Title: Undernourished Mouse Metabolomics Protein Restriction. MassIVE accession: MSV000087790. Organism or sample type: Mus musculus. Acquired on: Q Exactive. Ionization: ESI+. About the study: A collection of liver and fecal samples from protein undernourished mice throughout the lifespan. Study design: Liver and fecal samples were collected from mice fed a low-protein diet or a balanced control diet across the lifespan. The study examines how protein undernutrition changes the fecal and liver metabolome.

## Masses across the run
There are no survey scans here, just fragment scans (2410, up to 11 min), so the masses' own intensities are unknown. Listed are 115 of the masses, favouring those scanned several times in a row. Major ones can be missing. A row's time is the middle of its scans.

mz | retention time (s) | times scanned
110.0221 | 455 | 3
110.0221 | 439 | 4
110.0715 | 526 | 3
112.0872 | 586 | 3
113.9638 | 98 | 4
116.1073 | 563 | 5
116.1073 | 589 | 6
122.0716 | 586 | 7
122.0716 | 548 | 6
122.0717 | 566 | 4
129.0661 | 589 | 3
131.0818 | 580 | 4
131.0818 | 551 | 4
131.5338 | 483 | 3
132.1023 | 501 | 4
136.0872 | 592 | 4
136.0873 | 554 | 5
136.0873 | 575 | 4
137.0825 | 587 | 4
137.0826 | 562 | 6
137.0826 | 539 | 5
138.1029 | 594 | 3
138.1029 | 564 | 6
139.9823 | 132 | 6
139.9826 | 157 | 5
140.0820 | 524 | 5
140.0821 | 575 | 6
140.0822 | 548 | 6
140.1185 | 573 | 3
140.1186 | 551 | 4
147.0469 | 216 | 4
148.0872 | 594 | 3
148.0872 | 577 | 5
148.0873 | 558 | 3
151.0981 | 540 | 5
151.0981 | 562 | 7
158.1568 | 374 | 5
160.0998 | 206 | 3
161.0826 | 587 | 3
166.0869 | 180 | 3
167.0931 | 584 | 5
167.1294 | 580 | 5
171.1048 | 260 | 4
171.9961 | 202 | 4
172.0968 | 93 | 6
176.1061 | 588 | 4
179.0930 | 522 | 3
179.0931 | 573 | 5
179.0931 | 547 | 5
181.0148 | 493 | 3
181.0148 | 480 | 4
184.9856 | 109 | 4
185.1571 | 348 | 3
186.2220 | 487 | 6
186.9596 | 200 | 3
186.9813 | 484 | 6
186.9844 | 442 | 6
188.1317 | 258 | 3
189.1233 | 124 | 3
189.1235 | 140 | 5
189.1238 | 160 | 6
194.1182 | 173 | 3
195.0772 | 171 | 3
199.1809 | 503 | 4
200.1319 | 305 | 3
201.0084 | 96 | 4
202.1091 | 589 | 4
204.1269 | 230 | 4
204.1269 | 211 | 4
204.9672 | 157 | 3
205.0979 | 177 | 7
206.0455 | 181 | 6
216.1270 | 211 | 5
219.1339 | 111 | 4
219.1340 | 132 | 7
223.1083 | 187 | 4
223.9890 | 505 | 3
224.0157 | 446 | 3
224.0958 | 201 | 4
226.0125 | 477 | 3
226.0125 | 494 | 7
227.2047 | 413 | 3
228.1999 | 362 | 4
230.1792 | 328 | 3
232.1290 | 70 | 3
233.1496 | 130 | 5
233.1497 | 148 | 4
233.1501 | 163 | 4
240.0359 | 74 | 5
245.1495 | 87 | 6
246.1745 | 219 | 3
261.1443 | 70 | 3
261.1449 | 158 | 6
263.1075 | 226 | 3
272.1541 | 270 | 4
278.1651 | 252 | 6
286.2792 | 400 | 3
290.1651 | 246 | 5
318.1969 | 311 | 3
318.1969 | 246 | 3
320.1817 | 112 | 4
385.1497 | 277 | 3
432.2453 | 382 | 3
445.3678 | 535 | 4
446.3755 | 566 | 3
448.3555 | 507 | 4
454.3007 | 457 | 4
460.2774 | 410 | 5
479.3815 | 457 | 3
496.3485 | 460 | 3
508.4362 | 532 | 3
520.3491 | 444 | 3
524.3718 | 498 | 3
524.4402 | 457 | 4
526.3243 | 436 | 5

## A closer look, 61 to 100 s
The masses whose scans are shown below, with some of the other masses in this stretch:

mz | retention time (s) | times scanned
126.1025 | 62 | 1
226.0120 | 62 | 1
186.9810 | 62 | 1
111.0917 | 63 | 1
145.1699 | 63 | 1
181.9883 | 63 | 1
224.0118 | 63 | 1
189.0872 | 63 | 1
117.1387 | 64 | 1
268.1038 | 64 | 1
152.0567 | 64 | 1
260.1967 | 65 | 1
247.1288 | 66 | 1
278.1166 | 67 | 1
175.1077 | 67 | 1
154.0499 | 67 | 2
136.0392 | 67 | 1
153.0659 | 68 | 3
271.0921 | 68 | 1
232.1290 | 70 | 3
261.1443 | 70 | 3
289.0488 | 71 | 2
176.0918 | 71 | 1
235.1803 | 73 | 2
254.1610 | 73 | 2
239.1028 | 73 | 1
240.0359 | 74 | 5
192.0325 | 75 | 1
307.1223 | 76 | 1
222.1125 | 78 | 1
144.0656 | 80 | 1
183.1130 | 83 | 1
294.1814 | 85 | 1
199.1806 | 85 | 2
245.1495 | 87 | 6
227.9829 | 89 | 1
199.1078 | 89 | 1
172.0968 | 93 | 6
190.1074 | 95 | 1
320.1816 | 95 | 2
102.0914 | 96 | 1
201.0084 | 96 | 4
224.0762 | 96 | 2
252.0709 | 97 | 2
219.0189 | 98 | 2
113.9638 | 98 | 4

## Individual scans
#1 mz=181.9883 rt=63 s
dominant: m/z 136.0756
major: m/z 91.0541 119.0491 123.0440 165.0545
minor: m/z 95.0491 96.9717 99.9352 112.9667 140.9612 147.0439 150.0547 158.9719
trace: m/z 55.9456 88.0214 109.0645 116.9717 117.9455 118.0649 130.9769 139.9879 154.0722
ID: Reads as inorganic or metal-containing ion. A better scan would help confirm this.

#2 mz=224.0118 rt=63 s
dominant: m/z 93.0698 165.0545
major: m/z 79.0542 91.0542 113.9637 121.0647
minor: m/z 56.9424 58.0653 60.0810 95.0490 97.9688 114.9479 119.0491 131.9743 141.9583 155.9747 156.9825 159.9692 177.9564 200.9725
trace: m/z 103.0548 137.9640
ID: Reads as inorganic or metal-containing ion. A better scan would help confirm this.

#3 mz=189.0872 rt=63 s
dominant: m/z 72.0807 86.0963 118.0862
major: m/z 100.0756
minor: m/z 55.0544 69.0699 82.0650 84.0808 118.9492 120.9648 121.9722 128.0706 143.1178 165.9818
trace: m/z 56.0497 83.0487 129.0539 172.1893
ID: Likely formula C7H12N2O4 ([M+H]+, ion C7H13N2O4+).
Assigned peaks: 129.0539 C6H9O3+ (CH4N2O lost); 128.0706 C6H10NO2+ (CH3NO2 lost); 118.0862 C5H12NO2+ (C2HNO2 lost); 100.0756 C5H10NO+ (C2H3NO3 lost); 86.0963 C5H12N+; 84.0808 C5H10N+; 83.0487 C5H7O+; 82.0650 C5H8N+; 72.0807 C4H10N+; 69.0699 C5H9+; 56.0497 C3H6N+; 55.0544 C4H7+
Structure candidates for C7H12N2O4 [M+H]+, most likely first: 6-(carbamoylamino)-6-oxohexanoic acid, NC(=O)NC(=O)CCCCC(=O)O 0.06; NC(=O)NCCCCC(=O)C(=O)O (in silico) 0.05; none of these 0.89

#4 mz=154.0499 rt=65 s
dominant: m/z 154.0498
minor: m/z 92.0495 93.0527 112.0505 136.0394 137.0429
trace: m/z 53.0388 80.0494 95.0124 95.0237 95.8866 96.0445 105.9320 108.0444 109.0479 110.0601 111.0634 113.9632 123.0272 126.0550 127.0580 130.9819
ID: Composition C7H8NO3+; not identified further. A better scan would help confirm this.

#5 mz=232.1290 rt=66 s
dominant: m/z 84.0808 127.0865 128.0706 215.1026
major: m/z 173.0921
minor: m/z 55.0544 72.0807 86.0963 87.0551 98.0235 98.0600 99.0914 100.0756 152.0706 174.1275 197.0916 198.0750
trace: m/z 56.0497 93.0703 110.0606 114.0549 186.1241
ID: Likely formula C9H17N3O4 ([M+H]+, ion C9H18N3O4+). Likely class: Carboxylic acids and derivatives.
Assigned peaks: 215.1026 C9H15N2O4+ (NH3 lost); 197.0916 C9H13N2O3+ (H2O + NH3 lost); 186.1241 C8H16N3O2+ (CH2O2 lost); 173.0921 C7H13N2O3+ (C2H5NO lost); 152.0706 C8H10NO2+; 128.0706 C6H10NO2+; 127.0865 C6H11N2O+; 114.0549 C5H8NO2+; 110.0606 C6H8NO+; 100.0756 C5H10NO+; 99.0914 C5H11N2+; 98.0600 C5H8NO+; 98.0235 C4H4NO2+; 93.0703 C7H9+; 87.0551 C3H7N2O+; 86.0963 C5H12N+; 84.0808 C5H10N+; 72.0807 C4H10N+; 56.0497 C3H6N+; 55.0544 C4H7+
Structure candidates for C9H17N3O4 [M+H]+, most likely first: N-acetylhomocitrulline, CC(=O)NC(CCCCNC(N)=O)C(=O)O 0.48; none of these 0.52

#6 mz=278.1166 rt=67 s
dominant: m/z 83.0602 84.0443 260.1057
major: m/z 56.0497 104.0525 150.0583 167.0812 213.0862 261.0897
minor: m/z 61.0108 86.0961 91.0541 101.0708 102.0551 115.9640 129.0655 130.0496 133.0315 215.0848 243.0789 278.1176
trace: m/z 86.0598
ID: Likely formula C10H19N3O4S ([M+H]+, ion C10H20N3O4S+).
Assigned peaks: 278.1176 precursor; 261.0897 C10H17N2O4S+ (NH3 lost); 260.1057 C10H18N3O3S+ (H2O lost); 243.0789 C10H15N2O3S+ (H2O + NH3 lost); 215.0848 C9H15N2O2S+ (CH5NO2 lost); 213.0862 C9H13N2O4+; 167.0812 C8H11N2O2+; 150.0583 C5H12NO2S+; 133.0315 C5H9O2S+; 130.0496 C5H8NO3+; 129.0655 C5H9N2O2+; 104.0525 C4H10NS+; 102.0551 C4H8NO2+; 101.0708 C4H9N2O+; 91.0541 C7H7+; 86.0961 C5H12N+; 86.0598 C4H8NO+; 84.0443 C4H6NO+; 83.0602 C4H7N2+; 61.0108 C2H5S+; 56.0497 C3H6N+
Structure candidates for C10H19N3O4S [M+H]+, most likely first: Gln-Met, CSCCC(NC(=O)C(N)CCC(N)=O)C(=O)O 0.45; none of these 0.55

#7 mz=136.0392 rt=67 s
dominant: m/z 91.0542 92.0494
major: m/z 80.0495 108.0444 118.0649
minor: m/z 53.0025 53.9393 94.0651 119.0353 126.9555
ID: Ion formula probably C7H6NO2+.

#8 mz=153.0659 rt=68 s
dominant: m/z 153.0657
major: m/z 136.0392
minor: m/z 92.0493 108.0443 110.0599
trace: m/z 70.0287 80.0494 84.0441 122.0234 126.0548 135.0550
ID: N1-Methyl-2-pyridone-5-carboxamide, Cn1cc(C(N)=O)ccc1=O; C7H8N2O2, [M+H]+. No standard was run.
Assigned peaks: 153.0657 precursor; 136.0392 C7H6NO2+ (NH3 lost); 126.0548 C6H8NO2+ (HCN lost); 122.0234 C6H4NO2+ (CH5N lost); 110.0599 C6H8NO+ (HNCO lost); 108.0443 C6H6NO+ (CH3NO lost); 92.0493 C6H6N+ (CH3NO2 lost)
Structure candidates for C7H8N2O2 [M+H]+, most likely first: N1-Methyl-2-pyridone-5-carboxamide, Cn1cc(C(N)=O)ccc1=O 0.95; none of these 0.05

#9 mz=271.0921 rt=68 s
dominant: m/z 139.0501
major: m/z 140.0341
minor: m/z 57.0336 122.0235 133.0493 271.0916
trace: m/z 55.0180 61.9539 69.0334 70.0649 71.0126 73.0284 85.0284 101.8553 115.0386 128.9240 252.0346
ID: Level 3: related to the [M]+ ion of Nicotinamide riboside, NC(=O)c1ccc[n+](C2OC(CO)C(O)C2O)c1, with +O (+15.9949 Da). 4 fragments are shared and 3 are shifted. That gives C11H15N2O6+. The scaffold is a hypothesis.
Assigned peaks: 271.0916 precursor; 139.0501 C6H7N2O2+; 122.0235 C6H4NO2+; 85.0284 C4H5O2+; 73.0284 C3H5O2+; 71.0126 C3H3O2+; 69.0334 C4H5O+; 57.0336 C3H5O+; 55.0180 C3H3O+

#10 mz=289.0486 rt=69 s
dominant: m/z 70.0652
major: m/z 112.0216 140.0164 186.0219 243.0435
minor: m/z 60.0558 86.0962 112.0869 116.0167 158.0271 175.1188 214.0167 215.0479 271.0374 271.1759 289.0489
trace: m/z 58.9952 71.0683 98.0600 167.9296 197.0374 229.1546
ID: Likely formula C10H12N2O6S ([M+H]+, ion C10H13N2O6S+). Likely class: Carboxylic acids and derivatives. A better scan would help confirm this.
Assigned peaks: 289.0489 precursor; 271.0374 C10H11N2O5S+ (H2O lost); 243.0435 C9H11N2O4S+ (CH2O2 lost); 215.0479 C8H11N2O3S+ (C2H2O3 lost); 214.0167 C8H8NO4S+ (C2H5NO2 lost); 186.0219 C7H8NO3S+; 158.0271 C6H8NO2S+; 140.0164 C6H6NOS+; 116.0167 C4H6NOS+; 112.0216 C5H6NS+; 98.0600 C5H8NO+; 70.0652 C4H8N+

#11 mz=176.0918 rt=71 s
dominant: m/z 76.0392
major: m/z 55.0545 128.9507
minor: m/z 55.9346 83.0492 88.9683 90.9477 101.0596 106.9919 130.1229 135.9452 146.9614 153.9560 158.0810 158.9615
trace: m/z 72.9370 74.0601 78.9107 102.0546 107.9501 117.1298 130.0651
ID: Likely formula C7H13NO4 ([M+H]+, ion C7H14NO4+).
Assigned peaks: 158.0810 C7H12NO3+ (H2O lost); 101.0596 C5H9O2+ (C2H5NO2 lost); 83.0492 C5H7O+ (C2H7NO3 lost); 76.0392 C2H6NO2+; 74.0601 C3H8NO+; 55.0545 C4H7+

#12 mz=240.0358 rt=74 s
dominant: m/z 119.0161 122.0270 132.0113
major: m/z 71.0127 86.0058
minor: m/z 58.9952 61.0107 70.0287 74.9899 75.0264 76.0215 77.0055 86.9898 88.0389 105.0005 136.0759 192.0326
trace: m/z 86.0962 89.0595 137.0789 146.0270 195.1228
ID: Likely formula C7H13NO4S2 ([M+H]+, ion C7H14NO4S2+).
Assigned peaks: 192.0326 C6H10NO4S+ (CH4S lost); 132.0113 C4H6NO2S+; 122.0270 C3H8NO2S+; 119.0161 C4H7O2S+; 105.0005 C3H5O2S+; 89.0595 C4H9O2+; 88.0389 C3H6NO2+; 86.9898 C3H3OS+; 86.0058 C3H4NS+; 77.0055 C2H5OS+; 76.0215 C2H6NS+; 75.0264 C3H7S+; 74.9899 C2H3OS+; 71.0127 C3H3O2+; 70.0287 C3H4NO+; 61.0107 C2H5S+; 58.9952 C2H3S+
Structure candidates for C7H13NO4S2 [M+H]+, most likely first: CSC(CC(=O)O)SCC(N)C(=O)O (in silico) 0.21; none of these 0.79

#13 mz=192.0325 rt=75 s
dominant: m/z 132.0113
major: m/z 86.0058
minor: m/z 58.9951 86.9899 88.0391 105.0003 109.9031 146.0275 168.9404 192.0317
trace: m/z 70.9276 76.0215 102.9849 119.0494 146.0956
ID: Composition C6H10NO4S+; not identified further. May be an in-source fragment.
Assigned peaks: 192.0317 precursor; 146.0275 C5H8NO2S+ (CH2O2 lost); 132.0113 C4H6NO2S+ (C2H4O2 lost); 105.0003 C3H5O2S+ (C3H5NO2 lost); 102.9849 C3H3O2S+ (C3H7NO2 lost); 88.0391 C3H6NO2+; 86.9899 C3H3OS+; 86.0058 C3H4NS+; 58.9951 C2H3S+

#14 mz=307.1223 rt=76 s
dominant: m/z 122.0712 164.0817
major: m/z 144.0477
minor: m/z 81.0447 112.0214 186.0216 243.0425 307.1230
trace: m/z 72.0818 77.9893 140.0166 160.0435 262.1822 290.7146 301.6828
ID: Likely formula C14H19N4O2S ([M]+, ion C14H19N4O2S+).
Assigned peaks: 307.1230 precursor; 186.0216 C5H6N4O2S+•; 164.0817 C8H10N3O+; 160.0435 C6H10NO2S+; 144.0477 C6H10NOS+; 140.0166 C6H6NOS+; 122.0712 C6H8N3+; 112.0214 C5H6NS+; 81.0447 C4H5N2+
Structure candidates for C14H19N4O2S [M]+, most likely first: CC(=O)Nc1nc(C)ncc1C[n+]1csc(CCO)c1C (in silico) 0.20; CC(=O)OCCc1sc[n+](Cc2cnc(C)nc2N)c1C 0.09; CC(=O)Nc1ccc(C[n+]2csc(CCO)c2C)c(N)n1 0.03; none of these 0.68

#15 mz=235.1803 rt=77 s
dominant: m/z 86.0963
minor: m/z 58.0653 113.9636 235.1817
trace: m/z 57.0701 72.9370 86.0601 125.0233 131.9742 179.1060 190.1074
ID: Likely formula C14H22N2O ([M+H]+, ion C14H23N2O+).
Assigned peaks: 235.1817 precursor; 86.0963 C5H12N+; 58.0653 C3H8N+

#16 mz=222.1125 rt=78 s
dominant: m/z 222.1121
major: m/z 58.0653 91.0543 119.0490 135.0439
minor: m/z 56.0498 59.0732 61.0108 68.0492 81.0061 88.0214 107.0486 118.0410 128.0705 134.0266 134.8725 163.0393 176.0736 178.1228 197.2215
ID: Composition C12H16NO3+; not identified further.
Assigned peaks: 222.1121 precursor; 178.1228 C11H16NO+ (CO2 lost); 163.0393 C9H7O3+ (C3H9N lost); 135.0439 C8H7O2+ (C4H9NO lost); 128.0705 C6H10NO2+ (C6H6O lost); 119.0490 C8H7O+; 118.0410 C8H6O+•; 107.0486 C7H7O+; 91.0543 C7H7+; 68.0492 C4H6N+; 58.0653 C3H8N+; 56.0498 C3H6N+

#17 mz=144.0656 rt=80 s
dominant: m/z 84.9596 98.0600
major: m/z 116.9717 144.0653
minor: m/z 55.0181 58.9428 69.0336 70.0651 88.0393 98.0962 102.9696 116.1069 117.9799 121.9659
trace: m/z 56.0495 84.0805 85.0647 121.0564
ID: Composition C6H10NO3+; not identified further.
Assigned peaks: 144.0653 precursor; 98.0600 C5H8NO+ (CH2O2 lost); 88.0393 C3H6NO2+ (C3H4O lost); 85.0647 C5H9O+ (CHNO2 lost); 70.0651 C4H8N+ (C2H2O3 lost); 69.0336 C4H5O+ (C2H5NO2 lost); 56.0495 C3H6N+ (C3H4O3 lost); 55.0181 C3H3O+ (C3H7NO2 lost)

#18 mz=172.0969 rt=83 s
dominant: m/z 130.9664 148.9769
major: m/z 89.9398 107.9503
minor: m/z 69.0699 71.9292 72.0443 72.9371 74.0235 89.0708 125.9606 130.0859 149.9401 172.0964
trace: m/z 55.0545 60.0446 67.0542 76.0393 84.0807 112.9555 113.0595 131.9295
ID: Composition C8H14NO3+; not identified further. A better scan would help confirm this. Much of the strong signal is not assigned to this ion.

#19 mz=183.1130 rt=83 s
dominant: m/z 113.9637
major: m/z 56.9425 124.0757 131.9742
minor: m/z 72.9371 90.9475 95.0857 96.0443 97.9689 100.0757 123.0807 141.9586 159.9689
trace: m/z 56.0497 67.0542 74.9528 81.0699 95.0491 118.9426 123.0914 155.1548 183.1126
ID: Composition C9H15N2O2+; not identified further. A better scan would help confirm this. Much of the strong signal is not assigned to this ion.

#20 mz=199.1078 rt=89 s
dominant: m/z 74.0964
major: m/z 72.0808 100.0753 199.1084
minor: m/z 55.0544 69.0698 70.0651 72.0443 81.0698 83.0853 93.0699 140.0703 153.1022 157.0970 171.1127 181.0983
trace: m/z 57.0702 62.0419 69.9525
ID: Likely formula C9H14N2O3 ([M+H]+, ion C9H15N2O3+).
Assigned peaks: 199.1084 precursor; 181.0983 C9H13N2O2+ (H2O lost); 171.1127 C8H15N2O2+ (CO lost); 157.0970 C7H13N2O2+ (C2H2O lost); 153.1022 C8H13N2O+ (CH2O2 lost); 140.0703 C7H10NO2+ (C2H5NO lost); 100.0753 C5H10NO+ (C4H5NO2 lost); 93.0699 C7H9+; 83.0853 C6H11+; 81.0698 C6H9+; 74.0964 C4H12N+; 72.0808 C4H10N+; 72.0443 C3H6NO+; 70.0651 C4H8N+; 69.0698 C5H9+; 57.0702 C4H9+; 55.0544 C4H7+

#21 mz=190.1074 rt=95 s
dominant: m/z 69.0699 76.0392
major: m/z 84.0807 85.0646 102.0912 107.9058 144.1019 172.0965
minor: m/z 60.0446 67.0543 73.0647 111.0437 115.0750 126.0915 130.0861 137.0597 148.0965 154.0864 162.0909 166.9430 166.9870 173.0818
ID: Composition C8H16NO4+; not identified further.
Assigned peaks: 173.0818 C8H13O4+ (NH3 lost); 172.0965 C8H14NO3+ (H2O lost); 154.0864 C8H12NO2+ (2 H2O lost); 148.0965 C6H14NO3+ (C2H2O lost); 144.1019 C7H14NO2+ (CH2O2 lost); 137.0597 C8H9O2+ (2 H2O + NH3 lost); 130.0861 C6H12NO2+ (C2H4O2 lost); 126.0915 C7H12NO+ (CH2O2 + H2O lost); 115.0750 C6H11O2+ (C2H5NO2 lost); 111.0437 C6H7O2+; 102.0912 C5H12NO+ (C3H4O3 lost); 85.0646 C5H9O+; 84.0807 C5H10N+; 76.0392 C2H6NO2+; 73.0647 C4H9O+; 69.0699 C5H9+; 67.0543 C5H7+; 60.0446 C2H6NO+

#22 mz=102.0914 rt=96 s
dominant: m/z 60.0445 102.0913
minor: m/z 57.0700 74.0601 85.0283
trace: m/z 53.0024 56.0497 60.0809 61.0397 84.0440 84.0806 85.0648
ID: Composition C5H12NO+; not identified further.
Assigned peaks: 102.0913 precursor; 84.0806 C5H10N+ (H2O lost); 74.0601 C3H8NO+ (C2H4 lost); 60.0445 C2H6NO+ (C3H6 lost); 57.0700 C4H9+ (CH3NO lost); 56.0497 C3H6N+ (C2H6O lost)

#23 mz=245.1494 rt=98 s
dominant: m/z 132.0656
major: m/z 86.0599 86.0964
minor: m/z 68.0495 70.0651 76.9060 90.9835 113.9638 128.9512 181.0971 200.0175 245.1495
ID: [M+H]+ of C11H20N2O4; a weak lead is CC(C)CC(N)C(=O)N1CC(O)CC1C(=O)O or something close to it.
Assigned peaks: 245.1495 precursor; 181.0971 C9H13N2O2+; 132.0656 C5H10NO3+; 86.0964 C5H12N+; 86.0599 C4H8NO+; 70.0651 C4H8N+; 68.0495 C4H6N+

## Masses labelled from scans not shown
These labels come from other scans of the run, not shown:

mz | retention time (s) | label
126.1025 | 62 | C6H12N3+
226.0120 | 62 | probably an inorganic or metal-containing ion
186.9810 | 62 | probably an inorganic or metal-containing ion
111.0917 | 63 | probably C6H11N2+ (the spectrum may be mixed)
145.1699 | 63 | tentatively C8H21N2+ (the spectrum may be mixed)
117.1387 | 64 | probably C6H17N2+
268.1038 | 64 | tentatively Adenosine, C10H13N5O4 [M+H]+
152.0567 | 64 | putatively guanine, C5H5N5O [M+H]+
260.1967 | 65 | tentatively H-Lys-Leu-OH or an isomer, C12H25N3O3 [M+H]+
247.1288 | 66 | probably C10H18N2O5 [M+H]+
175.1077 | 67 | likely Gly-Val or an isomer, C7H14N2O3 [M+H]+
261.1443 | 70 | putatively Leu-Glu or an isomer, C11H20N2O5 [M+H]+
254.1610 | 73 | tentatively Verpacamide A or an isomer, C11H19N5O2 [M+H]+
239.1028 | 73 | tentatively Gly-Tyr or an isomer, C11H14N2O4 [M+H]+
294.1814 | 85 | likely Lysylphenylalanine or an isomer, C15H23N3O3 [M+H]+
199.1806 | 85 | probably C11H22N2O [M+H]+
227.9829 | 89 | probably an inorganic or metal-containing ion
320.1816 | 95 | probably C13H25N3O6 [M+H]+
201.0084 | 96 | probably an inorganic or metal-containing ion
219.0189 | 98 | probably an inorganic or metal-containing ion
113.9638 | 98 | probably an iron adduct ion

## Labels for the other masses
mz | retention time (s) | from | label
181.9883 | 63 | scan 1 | probably an inorganic or metal-containing ion
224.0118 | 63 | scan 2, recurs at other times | probably an inorganic or metal-containing ion (perhaps background, or a peak's tail)
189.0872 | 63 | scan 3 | probably C7H12N2O4 [M+H]+
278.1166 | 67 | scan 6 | probably C10H19N3O4S [M+H]+
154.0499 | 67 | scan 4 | probably C7H8NO3+
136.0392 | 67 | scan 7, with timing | probably [M+H-NH3]+ of the molecule that gives 153.0659 (N1-Methyl-2-pyridone-5-carboxamide)
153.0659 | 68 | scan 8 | N1-Methyl-2-pyridone-5-carboxamide, C7H8N2O2 [M+H]+
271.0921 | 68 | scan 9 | C11H15N2O6+
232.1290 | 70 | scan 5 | probably C9H17N3O4 [M+H]+
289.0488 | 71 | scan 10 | probably C10H12N2O6S [M+H]+
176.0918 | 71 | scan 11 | probably C7H13NO4 [M+H]+
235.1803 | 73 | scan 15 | probably C14H22N2O [M+H]+
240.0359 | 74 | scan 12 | probably C7H13NO4S2 [M+H]+
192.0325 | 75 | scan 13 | C6H10NO4S+
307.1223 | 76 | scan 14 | probably C14H19N4O2S [M]+
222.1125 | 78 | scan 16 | C12H16NO3+
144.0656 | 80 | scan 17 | C6H10NO3+
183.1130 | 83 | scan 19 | probably C9H15N2O2+ (the spectrum may be mixed)
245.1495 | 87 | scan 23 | tentatively CC(C)CC(N)C(=O)N1CC(O)CC1C(=O)O or an isomer, C11H20N2O4 [M+H]+
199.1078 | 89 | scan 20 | probably C9H14N2O3 [M+H]+
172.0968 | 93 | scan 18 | probably C8H14NO3+ (the spectrum may be mixed)
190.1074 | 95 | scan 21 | C8H16NO4+
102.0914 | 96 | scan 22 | C5H12NO+
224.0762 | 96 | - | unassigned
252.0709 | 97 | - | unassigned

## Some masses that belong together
- At 68 s, 2 masses probably come from one molecule, N1-Methyl-2-pyridone-5-carboxamide (C7H8N2O2): 153.0659 [M+H]+ and 136.0392 [M+H-NH3]+.